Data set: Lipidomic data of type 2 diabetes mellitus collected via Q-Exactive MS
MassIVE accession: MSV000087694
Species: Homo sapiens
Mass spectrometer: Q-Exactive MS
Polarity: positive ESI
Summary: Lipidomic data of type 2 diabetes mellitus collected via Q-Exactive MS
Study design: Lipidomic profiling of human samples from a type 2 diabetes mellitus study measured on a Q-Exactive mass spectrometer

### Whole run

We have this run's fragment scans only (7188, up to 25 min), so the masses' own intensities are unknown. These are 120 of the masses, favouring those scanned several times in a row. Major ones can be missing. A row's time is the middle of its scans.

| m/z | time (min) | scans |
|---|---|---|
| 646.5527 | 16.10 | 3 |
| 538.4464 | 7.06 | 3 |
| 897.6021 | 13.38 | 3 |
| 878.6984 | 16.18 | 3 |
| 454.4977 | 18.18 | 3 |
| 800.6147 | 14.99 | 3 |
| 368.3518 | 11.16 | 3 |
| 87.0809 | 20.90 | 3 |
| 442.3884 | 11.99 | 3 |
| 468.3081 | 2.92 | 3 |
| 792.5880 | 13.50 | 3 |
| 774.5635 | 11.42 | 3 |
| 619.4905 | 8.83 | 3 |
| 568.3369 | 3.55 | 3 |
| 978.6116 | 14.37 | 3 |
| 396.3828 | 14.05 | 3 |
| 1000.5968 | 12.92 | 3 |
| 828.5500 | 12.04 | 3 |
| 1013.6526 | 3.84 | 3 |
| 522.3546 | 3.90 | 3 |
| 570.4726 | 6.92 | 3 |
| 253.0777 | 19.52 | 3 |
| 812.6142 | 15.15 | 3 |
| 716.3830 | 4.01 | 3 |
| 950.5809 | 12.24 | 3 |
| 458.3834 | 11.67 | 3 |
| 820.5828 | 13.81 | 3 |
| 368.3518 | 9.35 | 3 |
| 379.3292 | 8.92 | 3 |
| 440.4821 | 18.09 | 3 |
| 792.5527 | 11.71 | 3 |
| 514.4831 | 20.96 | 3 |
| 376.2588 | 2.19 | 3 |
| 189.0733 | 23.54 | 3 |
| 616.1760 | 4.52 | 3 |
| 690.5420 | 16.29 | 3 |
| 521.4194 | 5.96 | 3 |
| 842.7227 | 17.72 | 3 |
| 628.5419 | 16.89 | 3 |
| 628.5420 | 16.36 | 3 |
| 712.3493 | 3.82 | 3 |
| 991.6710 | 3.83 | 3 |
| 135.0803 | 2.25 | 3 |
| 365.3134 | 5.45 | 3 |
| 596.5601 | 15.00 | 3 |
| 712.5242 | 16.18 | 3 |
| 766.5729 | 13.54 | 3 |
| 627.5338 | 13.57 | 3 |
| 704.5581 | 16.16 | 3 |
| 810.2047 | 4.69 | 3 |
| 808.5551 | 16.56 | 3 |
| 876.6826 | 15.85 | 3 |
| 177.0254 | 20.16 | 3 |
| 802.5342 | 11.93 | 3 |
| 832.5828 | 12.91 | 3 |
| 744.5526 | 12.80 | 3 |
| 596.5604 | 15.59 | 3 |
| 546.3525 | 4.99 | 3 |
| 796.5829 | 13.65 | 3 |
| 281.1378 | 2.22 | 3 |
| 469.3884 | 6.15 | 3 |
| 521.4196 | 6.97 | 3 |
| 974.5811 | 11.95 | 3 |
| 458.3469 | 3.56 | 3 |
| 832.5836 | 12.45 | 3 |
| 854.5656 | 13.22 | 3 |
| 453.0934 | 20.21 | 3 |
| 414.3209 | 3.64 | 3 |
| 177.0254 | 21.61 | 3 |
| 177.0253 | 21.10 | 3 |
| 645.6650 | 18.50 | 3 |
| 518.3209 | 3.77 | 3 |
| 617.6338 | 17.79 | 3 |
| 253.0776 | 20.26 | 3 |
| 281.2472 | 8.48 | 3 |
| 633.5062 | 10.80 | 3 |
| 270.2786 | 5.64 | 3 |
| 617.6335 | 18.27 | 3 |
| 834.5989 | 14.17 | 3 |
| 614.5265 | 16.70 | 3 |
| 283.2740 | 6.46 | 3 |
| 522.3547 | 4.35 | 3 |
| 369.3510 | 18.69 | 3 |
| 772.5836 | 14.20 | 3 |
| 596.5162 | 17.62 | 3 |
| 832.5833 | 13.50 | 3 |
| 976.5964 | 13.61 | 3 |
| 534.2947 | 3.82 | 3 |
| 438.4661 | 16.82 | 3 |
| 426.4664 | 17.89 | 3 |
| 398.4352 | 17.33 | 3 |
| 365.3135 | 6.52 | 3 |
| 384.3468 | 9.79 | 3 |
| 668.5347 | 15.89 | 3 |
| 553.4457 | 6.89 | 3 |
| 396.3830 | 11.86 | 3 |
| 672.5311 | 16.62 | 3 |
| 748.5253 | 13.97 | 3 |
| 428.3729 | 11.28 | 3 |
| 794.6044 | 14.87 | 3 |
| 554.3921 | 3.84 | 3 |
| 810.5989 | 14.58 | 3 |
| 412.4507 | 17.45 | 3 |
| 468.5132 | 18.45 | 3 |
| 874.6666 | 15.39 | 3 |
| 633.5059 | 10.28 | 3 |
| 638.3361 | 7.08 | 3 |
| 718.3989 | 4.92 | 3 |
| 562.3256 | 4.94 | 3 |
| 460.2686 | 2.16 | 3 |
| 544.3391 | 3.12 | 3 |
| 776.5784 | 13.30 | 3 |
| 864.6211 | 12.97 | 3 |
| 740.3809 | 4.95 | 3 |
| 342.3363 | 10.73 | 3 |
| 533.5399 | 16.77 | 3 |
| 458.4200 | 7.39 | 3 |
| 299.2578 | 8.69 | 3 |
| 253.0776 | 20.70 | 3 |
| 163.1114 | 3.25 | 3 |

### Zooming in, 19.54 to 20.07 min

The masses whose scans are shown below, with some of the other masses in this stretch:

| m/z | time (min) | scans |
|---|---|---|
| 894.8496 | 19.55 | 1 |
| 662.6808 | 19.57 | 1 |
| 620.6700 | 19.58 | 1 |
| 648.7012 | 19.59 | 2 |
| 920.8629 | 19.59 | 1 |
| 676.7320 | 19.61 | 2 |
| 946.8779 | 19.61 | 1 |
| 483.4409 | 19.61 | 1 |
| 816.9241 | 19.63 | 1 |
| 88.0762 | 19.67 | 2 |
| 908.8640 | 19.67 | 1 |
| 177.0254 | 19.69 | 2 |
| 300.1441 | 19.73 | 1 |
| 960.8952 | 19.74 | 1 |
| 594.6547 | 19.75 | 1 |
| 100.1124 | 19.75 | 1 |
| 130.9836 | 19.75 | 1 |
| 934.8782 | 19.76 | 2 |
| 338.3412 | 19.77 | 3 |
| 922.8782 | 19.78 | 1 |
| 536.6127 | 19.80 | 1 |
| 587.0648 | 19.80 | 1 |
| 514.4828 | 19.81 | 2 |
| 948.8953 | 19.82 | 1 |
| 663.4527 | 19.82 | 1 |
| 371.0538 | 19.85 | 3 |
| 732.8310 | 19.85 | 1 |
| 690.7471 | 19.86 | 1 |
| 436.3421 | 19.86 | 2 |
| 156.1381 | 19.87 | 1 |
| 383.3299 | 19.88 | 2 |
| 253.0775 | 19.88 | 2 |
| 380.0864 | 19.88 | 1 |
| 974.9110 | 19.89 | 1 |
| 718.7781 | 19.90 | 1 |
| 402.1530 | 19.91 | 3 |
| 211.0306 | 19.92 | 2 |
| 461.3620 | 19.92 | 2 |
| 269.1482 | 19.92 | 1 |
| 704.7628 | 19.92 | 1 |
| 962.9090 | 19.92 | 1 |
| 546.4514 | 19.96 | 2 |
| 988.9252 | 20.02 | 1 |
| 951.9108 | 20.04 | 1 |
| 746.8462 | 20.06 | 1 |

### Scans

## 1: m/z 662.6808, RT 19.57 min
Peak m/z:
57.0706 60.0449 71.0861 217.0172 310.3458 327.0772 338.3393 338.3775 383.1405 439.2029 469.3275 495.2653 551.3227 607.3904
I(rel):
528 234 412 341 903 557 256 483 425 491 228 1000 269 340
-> Low-mass fragments fit 71.0861 C5H11+, 60.0449 C2H6NO+. No formula scored well. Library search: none.

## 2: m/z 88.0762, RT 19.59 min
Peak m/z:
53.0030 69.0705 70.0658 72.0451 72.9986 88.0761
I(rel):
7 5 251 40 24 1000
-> Ion formula C4H10NO+; adduct and structure open.
Peaks:
  70.0658 = C4H8N+ loss of H2O
  72.0451 = C3H6NO+ loss of CH4
  88.0761 = C4H10NO+ precursor
Candidates, with the chance of each:
  Diethanolamine, OCCNCCO as [M+H-H2O]+ 0.28
  1,2-dimethylaziridin-2-ol, CN1CC1(C)O as [M+H]+ 0.05
  2-(1-Aziridinyl)ethanol, OCCN1CC1 as [M+H]+ 0.04
  something else 0.63

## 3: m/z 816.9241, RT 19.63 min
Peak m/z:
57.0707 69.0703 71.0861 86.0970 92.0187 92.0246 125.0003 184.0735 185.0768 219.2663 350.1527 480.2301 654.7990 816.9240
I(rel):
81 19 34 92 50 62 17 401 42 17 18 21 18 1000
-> Low-mass fragments fit 92.0246 C4H2N3+, 86.0970 C5H12N+, 71.0861 C5H11+. No formula scored well. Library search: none.

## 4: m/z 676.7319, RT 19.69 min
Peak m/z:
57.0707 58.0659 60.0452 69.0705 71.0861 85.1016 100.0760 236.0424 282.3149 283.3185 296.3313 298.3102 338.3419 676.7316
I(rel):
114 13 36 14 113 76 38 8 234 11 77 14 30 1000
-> Low-mass fragments fit 100.0760 C5H10NO+, 85.1016 C6H13+, 71.0861 C5H11+, 69.0705 C5H9+. No formula scored well. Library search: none.

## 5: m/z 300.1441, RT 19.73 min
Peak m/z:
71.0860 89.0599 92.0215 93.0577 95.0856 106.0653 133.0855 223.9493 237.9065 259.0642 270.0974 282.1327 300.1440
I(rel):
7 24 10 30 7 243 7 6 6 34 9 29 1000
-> Tentative formulas, best first: C14H22NO6+, score 0.88. The first would be C14H21NO6 as [M+H]+. Assuming C14H22NO6+: peaks explained: 106.0653 C7H8N+, 89.0599 C4H9O2+. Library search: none.

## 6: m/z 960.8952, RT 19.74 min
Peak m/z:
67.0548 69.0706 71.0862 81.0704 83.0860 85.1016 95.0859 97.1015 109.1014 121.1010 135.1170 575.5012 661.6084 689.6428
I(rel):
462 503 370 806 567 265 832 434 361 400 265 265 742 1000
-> Level 3: TG 58:2 | C61H114O6 | [M+NH4]+.
Peaks:
  67.0548 = C5H7+
  69.0706 = C5H9+
  71.0862 = C5H11+
  81.0704 = C6H9+
  83.0860 = C6H11+
  85.1016 = C6H13+
  95.0859 = C7H11+
  97.1015 = C7H13+
  109.1014 = C8H13+
  121.1010 = C9H13+
  135.1170 = C10H15+

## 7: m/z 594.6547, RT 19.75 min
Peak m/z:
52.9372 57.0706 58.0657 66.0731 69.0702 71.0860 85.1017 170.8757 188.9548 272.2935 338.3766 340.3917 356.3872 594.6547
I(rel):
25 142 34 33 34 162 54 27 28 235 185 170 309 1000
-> Tentative composition C40H84NO+. This scan alone may not settle the call.

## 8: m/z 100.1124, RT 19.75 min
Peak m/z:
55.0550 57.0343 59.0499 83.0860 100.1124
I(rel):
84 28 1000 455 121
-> Ion formula C6H14N+; adduct and structure open. Much of the strong signal is not assigned to this ion.

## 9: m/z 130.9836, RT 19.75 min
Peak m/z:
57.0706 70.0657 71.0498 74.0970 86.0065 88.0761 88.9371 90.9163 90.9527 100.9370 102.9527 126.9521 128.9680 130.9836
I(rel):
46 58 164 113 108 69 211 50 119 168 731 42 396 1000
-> Losses from the precursor: C2H4 to 102.9527, C3H6 to 88.9371. No formula scored well. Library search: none.

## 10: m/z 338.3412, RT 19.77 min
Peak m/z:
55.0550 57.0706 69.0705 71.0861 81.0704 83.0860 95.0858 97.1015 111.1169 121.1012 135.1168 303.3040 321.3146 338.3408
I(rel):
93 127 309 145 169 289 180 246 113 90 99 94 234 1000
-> Likely formula C22H43NO ([M+H]+, ion C22H44NO+). Class: Fatty Acyls.
Peaks:
  55.0550 = C4H7+
  57.0706 = C4H9+
  69.0705 = C5H9+
  71.0861 = C5H11+
  81.0704 = C6H9+
  83.0860 = C6H11+
  95.0858 = C7H11+
  97.1015 = C7H13+
  111.1169 = C8H15+
  121.1012 = C9H13+
  135.1168 = C10H15+
  338.3408 = C22H44NO+ precursor

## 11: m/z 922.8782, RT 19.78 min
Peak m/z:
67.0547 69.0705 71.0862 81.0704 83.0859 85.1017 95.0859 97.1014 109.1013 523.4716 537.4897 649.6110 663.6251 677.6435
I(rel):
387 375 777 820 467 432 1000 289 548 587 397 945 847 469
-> Ion formula C58H116NO6+; adduct and structure open. Class: Glycerolipids.
Peaks:
  67.0547 = C5H7+
  69.0705 = C5H9+
  71.0862 = C5H11+
  81.0704 = C6H9+
  83.0859 = C6H11+
  85.1017 = C6H13+
  95.0859 = C7H11+
  97.1014 = C7H13+
  109.1013 = C8H13+
  523.4716 = C33H63O4+
  537.4897 = C34H65O4+
  677.6435 = C44H85O4+

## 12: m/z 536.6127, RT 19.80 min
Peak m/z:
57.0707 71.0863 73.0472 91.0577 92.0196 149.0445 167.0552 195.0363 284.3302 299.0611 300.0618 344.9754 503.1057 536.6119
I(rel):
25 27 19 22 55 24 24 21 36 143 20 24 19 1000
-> Tentative composition C37H78N+.

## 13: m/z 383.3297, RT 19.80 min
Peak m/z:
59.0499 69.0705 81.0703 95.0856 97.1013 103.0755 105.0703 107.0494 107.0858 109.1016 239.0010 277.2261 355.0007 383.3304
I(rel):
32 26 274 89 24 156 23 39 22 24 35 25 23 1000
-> Ion formula C27H43O+; adduct and structure open. Class: Steroids and steroid derivatives.
Peaks:
  59.0499 = C3H7O+
  69.0705 = C5H9+
  81.0703 = C6H9+
  95.0856 = C7H11+
  97.1013 = C7H13+
  105.0703 = C8H9+
  107.0494 = C7H7O+
  107.0858 = C8H11+
  109.1016 = C8H13+
  383.3304 = C27H43O+ precursor
Candidates for C27H42O [M+H]+, with the chance of each:
  3,5-cholestadien-7-one, CC(C)CCCC(C)C1CCC2C3C(=O)C=C4C=CCCC4(C)C3CCC12C 0.36
  CC(C)CCCC(C)C1CCC2C3=CC=C4CC(=O)CCC4(C)C3CCC21C 0.09
  CC(C)CCCC(C)C1CCC2C3=CC(=O)C45CC4CCC5(C)C3CCC21C 0.08
  CC(C)CCCC(C)C1CCC2C3=CC(=O)C4CC=CCC4(C)C3CCC21C 0.03
  CC(C)CCCC(C)C1CCC2C3C(C=O)=C4C=CCCC4(C)C3CCC12C 0.03
  something else 0.41

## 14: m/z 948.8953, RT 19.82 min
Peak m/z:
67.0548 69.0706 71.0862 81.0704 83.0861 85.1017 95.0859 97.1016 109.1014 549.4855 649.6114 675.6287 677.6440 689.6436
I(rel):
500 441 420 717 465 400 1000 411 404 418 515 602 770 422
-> Lipid: TG 57:1 (C60H114O6, [M+NH4]+).
Peaks:
  67.0548 = C5H7+
  69.0706 = C5H9+
  71.0862 = C5H11+
  81.0704 = C6H9+
  83.0861 = C6H11+
  85.1017 = C6H13+
  95.0859 = C7H11+
  97.1016 = C7H13+
  109.1014 = C8H13+
  675.6287 = C44H83O4+
  677.6440 = C44H85O4+
  689.6436 = C45H85O4+

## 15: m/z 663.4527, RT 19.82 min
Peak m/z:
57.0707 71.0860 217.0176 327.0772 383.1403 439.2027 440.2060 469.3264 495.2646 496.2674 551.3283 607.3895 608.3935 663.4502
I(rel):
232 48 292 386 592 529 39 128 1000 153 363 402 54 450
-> Ion formula C42H64O4P+; adduct and structure open.

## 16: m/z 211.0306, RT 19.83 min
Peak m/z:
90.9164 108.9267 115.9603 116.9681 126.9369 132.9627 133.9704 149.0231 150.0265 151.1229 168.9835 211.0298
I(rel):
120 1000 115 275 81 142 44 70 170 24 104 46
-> Likely inorganic or metal-containing ion.

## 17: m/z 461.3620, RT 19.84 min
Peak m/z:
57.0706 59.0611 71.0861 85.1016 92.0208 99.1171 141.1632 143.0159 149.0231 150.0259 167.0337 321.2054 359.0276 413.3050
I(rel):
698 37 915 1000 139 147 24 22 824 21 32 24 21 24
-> Tentatively CC(C)CCCCCCCCOC(=O)c1ccccc1C(=O)OCCCCCCCC(C)C or a related isomer (C29H48O4, [M+H]+). Class: Benzene and substituted derivatives.
Peaks:
  57.0706 = C4H9+
  71.0861 = C5H11+
  85.1016 = C6H13+
  99.1171 = C7H15+
  149.0231 = C8H5O3+
Candidates for C29H48O4 [M+H]+, with the chance of each:
  CC(C)CCCCCCCCOC(=O)c1ccccc1C(=O)OCCCCCCCC(C)C 0.16
  1-O-decyl 2-O-undecyl benzene-1,2-dicarboxylate, CCCCCCCCCCCOC(=O)c1ccccc1C(=O)OCCCCCCCCCC 0.08
  CC(C)CCCCCCCCCCOC(=O)c1ccccc1C(=O)OCCCCCC(C)C 0.05
  1-O-decyl 2-O-(9-methyldecyl) benzene-1,2-dicarboxylate, CCCCCCCCCCOC(=O)c1ccccc1C(=O)OCCCCCCCCC(C)C 0.04
  2-O-(8-methylnonyl) 1-O-undecyl benzene-1,2-dicarboxylate, CCCCCCCCCCCOC(=O)c1ccccc1C(=O)OCCCCCCCC(C)C 0.03
  something else 0.64

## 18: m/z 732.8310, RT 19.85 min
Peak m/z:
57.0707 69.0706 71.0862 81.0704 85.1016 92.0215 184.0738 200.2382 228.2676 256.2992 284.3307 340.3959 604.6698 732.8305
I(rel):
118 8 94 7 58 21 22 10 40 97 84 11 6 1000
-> Low-mass fragments fit 85.1016 C6H13+, 81.0704 C6H9+, 71.0862 C5H11+. No formula scored well. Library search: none.

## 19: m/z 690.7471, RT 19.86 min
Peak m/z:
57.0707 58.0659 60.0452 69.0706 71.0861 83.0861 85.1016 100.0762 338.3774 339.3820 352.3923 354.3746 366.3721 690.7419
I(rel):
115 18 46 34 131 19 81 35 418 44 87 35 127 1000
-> Low-mass fragments fit 100.0762 C5H10NO+, 85.1016 C6H13+, 71.0861 C5H11+. No formula scored well. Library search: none.

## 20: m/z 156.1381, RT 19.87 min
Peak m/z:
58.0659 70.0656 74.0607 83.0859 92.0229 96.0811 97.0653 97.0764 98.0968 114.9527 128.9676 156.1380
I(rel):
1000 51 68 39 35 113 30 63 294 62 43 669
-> Tentatively Triacetonamine, CC1(C)CC(=O)CC(C)(C)N1 (C9H17NO, [M+H]+).
Peaks:
  58.0659 = C3H8N+ loss of C6H10O
  70.0656 = C4H8N+ loss of C5H10O
  74.0607 = C3H8NO+ loss of C6H10
  96.0811 = C6H10N+ loss of C3H8O
  98.0968 = C6H12N+ loss of C3H6O
  156.1380 = C9H18NO+ precursor
Candidates for C9H17NO [M+H]+, with the chance of each:
  Triacetonamine, CC1(C)CC(=O)CC(C)(C)N1 0.65
  something else 0.35

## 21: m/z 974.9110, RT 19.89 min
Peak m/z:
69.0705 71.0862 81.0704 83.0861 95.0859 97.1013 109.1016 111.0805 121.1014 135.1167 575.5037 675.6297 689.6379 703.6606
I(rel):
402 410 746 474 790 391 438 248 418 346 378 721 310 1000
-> [M+NH4]+ of TG 59:2, C62H116O6 (rule-based lipid annotation).
Peaks:
  69.0705 = C5H9+
  71.0862 = C5H11+
  81.0704 = C6H9+
  83.0861 = C6H11+
  95.0859 = C7H11+
  97.1013 = C7H13+
  109.1016 = C8H13+
  111.0805 = C7H11O+
  121.1014 = C9H13+
  135.1167 = C10H15+
  575.5037 = C37H67O4+
  675.6297 = C44H83O4+
  703.6606 = C46H87O4+

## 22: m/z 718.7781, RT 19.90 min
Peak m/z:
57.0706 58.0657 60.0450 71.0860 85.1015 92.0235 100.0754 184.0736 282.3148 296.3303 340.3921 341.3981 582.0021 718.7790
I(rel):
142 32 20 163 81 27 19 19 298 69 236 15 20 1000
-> Low-mass fragments fit 100.0754 C5H10NO+, 85.1015 C6H13+, 71.0860 C5H11+, 60.0450 C2H6NO+, 58.0657 C3H8N+. No formula scored well. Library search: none.

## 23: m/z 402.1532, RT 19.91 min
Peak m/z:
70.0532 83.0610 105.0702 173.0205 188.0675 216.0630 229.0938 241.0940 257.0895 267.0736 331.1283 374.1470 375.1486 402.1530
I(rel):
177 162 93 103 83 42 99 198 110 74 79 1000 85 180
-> Low-mass fragments fit 105.0702 C8H9+, 83.0610 C4H7N2+. No formula scored well. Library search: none.

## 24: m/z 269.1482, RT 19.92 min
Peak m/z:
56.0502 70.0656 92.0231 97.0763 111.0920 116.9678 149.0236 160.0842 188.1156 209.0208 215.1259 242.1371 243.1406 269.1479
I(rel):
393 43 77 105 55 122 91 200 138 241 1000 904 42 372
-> Losses from the precursor: HCN to 242.1371. Low-mass fragments fit 111.0920 C6H11N2+, 97.0763 C5H9N2+. No formula scored well. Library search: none.

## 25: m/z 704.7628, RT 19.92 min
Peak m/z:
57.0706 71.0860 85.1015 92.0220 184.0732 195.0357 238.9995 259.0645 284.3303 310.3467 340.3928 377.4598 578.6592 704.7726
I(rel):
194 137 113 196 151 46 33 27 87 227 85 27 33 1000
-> Low-mass fragments fit 85.1015 C6H13+, 71.0860 C5H11+. No formula scored well. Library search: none.

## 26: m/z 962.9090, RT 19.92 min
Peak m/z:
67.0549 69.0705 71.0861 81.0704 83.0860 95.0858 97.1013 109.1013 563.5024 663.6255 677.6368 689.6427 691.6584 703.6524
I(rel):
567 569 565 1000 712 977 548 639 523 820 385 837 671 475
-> Tentative composition C61H120NO6+.
Peaks:
  67.0549 = C5H7+
  69.0705 = C5H9+
  71.0861 = C5H11+
  81.0704 = C6H9+
  83.0860 = C6H11+
  95.0858 = C7H11+
  97.1013 = C7H13+
  109.1013 = C8H13+

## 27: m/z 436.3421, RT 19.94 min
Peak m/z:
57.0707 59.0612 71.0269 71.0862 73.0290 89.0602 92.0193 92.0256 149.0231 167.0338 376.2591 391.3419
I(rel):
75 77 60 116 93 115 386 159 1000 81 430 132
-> Tentatively Diisononyl phthalate, CC(C)CCCCCCOC(=O)c1ccccc1C(=O)OCCCCCCC(C)C or a related isomer (C26H42O4, [M+NH4]+). This scan alone may not settle the call.
Peaks:
  57.0707 = C4H9+
  71.0862 = C5H11+
  73.0290 = C3H5O2+
  92.0256 = C6H4O+•
  149.0231 = C8H5O3+
  167.0338 = C8H7O4+

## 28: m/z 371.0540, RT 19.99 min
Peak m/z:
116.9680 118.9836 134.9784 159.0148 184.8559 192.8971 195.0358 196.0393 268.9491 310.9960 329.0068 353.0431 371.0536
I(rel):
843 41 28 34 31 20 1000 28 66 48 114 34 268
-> Likely metal adduct ion.

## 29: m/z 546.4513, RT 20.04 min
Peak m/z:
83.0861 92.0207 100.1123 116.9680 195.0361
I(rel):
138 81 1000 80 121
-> Tentative formulas, best first: C34H60NO4+, score 0.81. Assuming C34H60NO4+: peaks explained: 100.1123 C6H14N+, 83.0861 C6H11+. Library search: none.

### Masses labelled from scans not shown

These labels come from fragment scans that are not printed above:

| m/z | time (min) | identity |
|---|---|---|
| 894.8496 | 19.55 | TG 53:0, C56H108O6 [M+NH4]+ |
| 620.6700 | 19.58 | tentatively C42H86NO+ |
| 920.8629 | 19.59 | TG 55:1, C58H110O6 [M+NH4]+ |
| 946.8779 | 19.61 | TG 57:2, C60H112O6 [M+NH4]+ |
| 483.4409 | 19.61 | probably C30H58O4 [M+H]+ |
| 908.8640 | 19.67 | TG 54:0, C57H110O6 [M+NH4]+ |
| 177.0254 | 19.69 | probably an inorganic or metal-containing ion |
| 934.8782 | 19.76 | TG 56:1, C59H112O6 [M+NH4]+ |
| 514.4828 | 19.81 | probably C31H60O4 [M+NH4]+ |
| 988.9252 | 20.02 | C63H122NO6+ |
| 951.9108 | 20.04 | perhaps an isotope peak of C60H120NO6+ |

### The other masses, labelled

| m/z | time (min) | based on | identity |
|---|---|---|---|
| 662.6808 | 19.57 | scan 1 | unknown |
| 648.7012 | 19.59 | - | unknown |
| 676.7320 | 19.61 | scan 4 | unknown |
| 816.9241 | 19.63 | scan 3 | unknown |
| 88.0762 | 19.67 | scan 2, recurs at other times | C4H10NO+ (perhaps background, or a peak's tail) |
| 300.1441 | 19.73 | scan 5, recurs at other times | unknown (perhaps background, or a peak's tail) |
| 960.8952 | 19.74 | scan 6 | TG 58:2, C61H114O6 [M+NH4]+ |
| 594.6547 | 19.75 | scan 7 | tentatively C40H84NO+ |
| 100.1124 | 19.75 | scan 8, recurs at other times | probably C6H14N+ (the spectrum may be mixed) (perhaps background, or a peak's tail) |
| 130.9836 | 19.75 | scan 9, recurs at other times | unknown (perhaps background, or a peak's tail) |
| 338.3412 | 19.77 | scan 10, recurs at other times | probably C22H43NO [M+H]+ (perhaps background, or a peak's tail) |
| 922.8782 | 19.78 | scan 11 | C58H116NO6+ |
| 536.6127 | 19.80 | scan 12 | tentatively C37H78N+ |
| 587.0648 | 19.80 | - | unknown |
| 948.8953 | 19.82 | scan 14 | TG 57:1, C60H114O6 [M+NH4]+ |
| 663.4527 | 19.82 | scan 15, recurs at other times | probably C42H64O4P+ (perhaps background, or a peak's tail) |
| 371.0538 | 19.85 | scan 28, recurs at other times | probably a metal adduct ion (perhaps background, or a peak's tail) |
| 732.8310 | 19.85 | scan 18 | unknown |
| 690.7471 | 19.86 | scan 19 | unknown |
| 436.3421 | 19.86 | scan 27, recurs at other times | tentatively Diisononyl phthalate or an isomer, C26H42O4 [M+NH4]+, usually a lab contaminant (perhaps background, or a peak's tail) |
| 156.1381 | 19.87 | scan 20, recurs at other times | tentatively Triacetonamine, C9H17NO [M+H]+, usually a lab contaminant (perhaps background, or a peak's tail) |
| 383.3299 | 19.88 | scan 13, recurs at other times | C27H43O+ (perhaps background, or a peak's tail) |
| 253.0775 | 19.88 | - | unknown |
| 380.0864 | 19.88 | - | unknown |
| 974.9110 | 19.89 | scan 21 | TG 59:2, C62H116O6 [M+NH4]+ |
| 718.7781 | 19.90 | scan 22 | unknown |
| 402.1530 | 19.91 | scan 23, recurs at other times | unknown (perhaps background, or a peak's tail) |
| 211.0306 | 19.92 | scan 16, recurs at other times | probably an inorganic or metal-containing ion (perhaps background, or a peak's tail) |
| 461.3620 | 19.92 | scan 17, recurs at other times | tentatively CC(C)CCCCCCCCOC(=O)c1ccccc1C(=O)OCCCCCCCC(C)C or an isomer, C29H48O4 [M+H]+, usually a lab contaminant (perhaps background, or a peak's tail) |
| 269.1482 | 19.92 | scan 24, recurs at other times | unknown (perhaps background, or a peak's tail) |
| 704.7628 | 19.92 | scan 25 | unknown |
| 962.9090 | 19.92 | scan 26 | tentatively C61H120NO6+ |
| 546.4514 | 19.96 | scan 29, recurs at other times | unknown (perhaps background, or a peak's tail) |
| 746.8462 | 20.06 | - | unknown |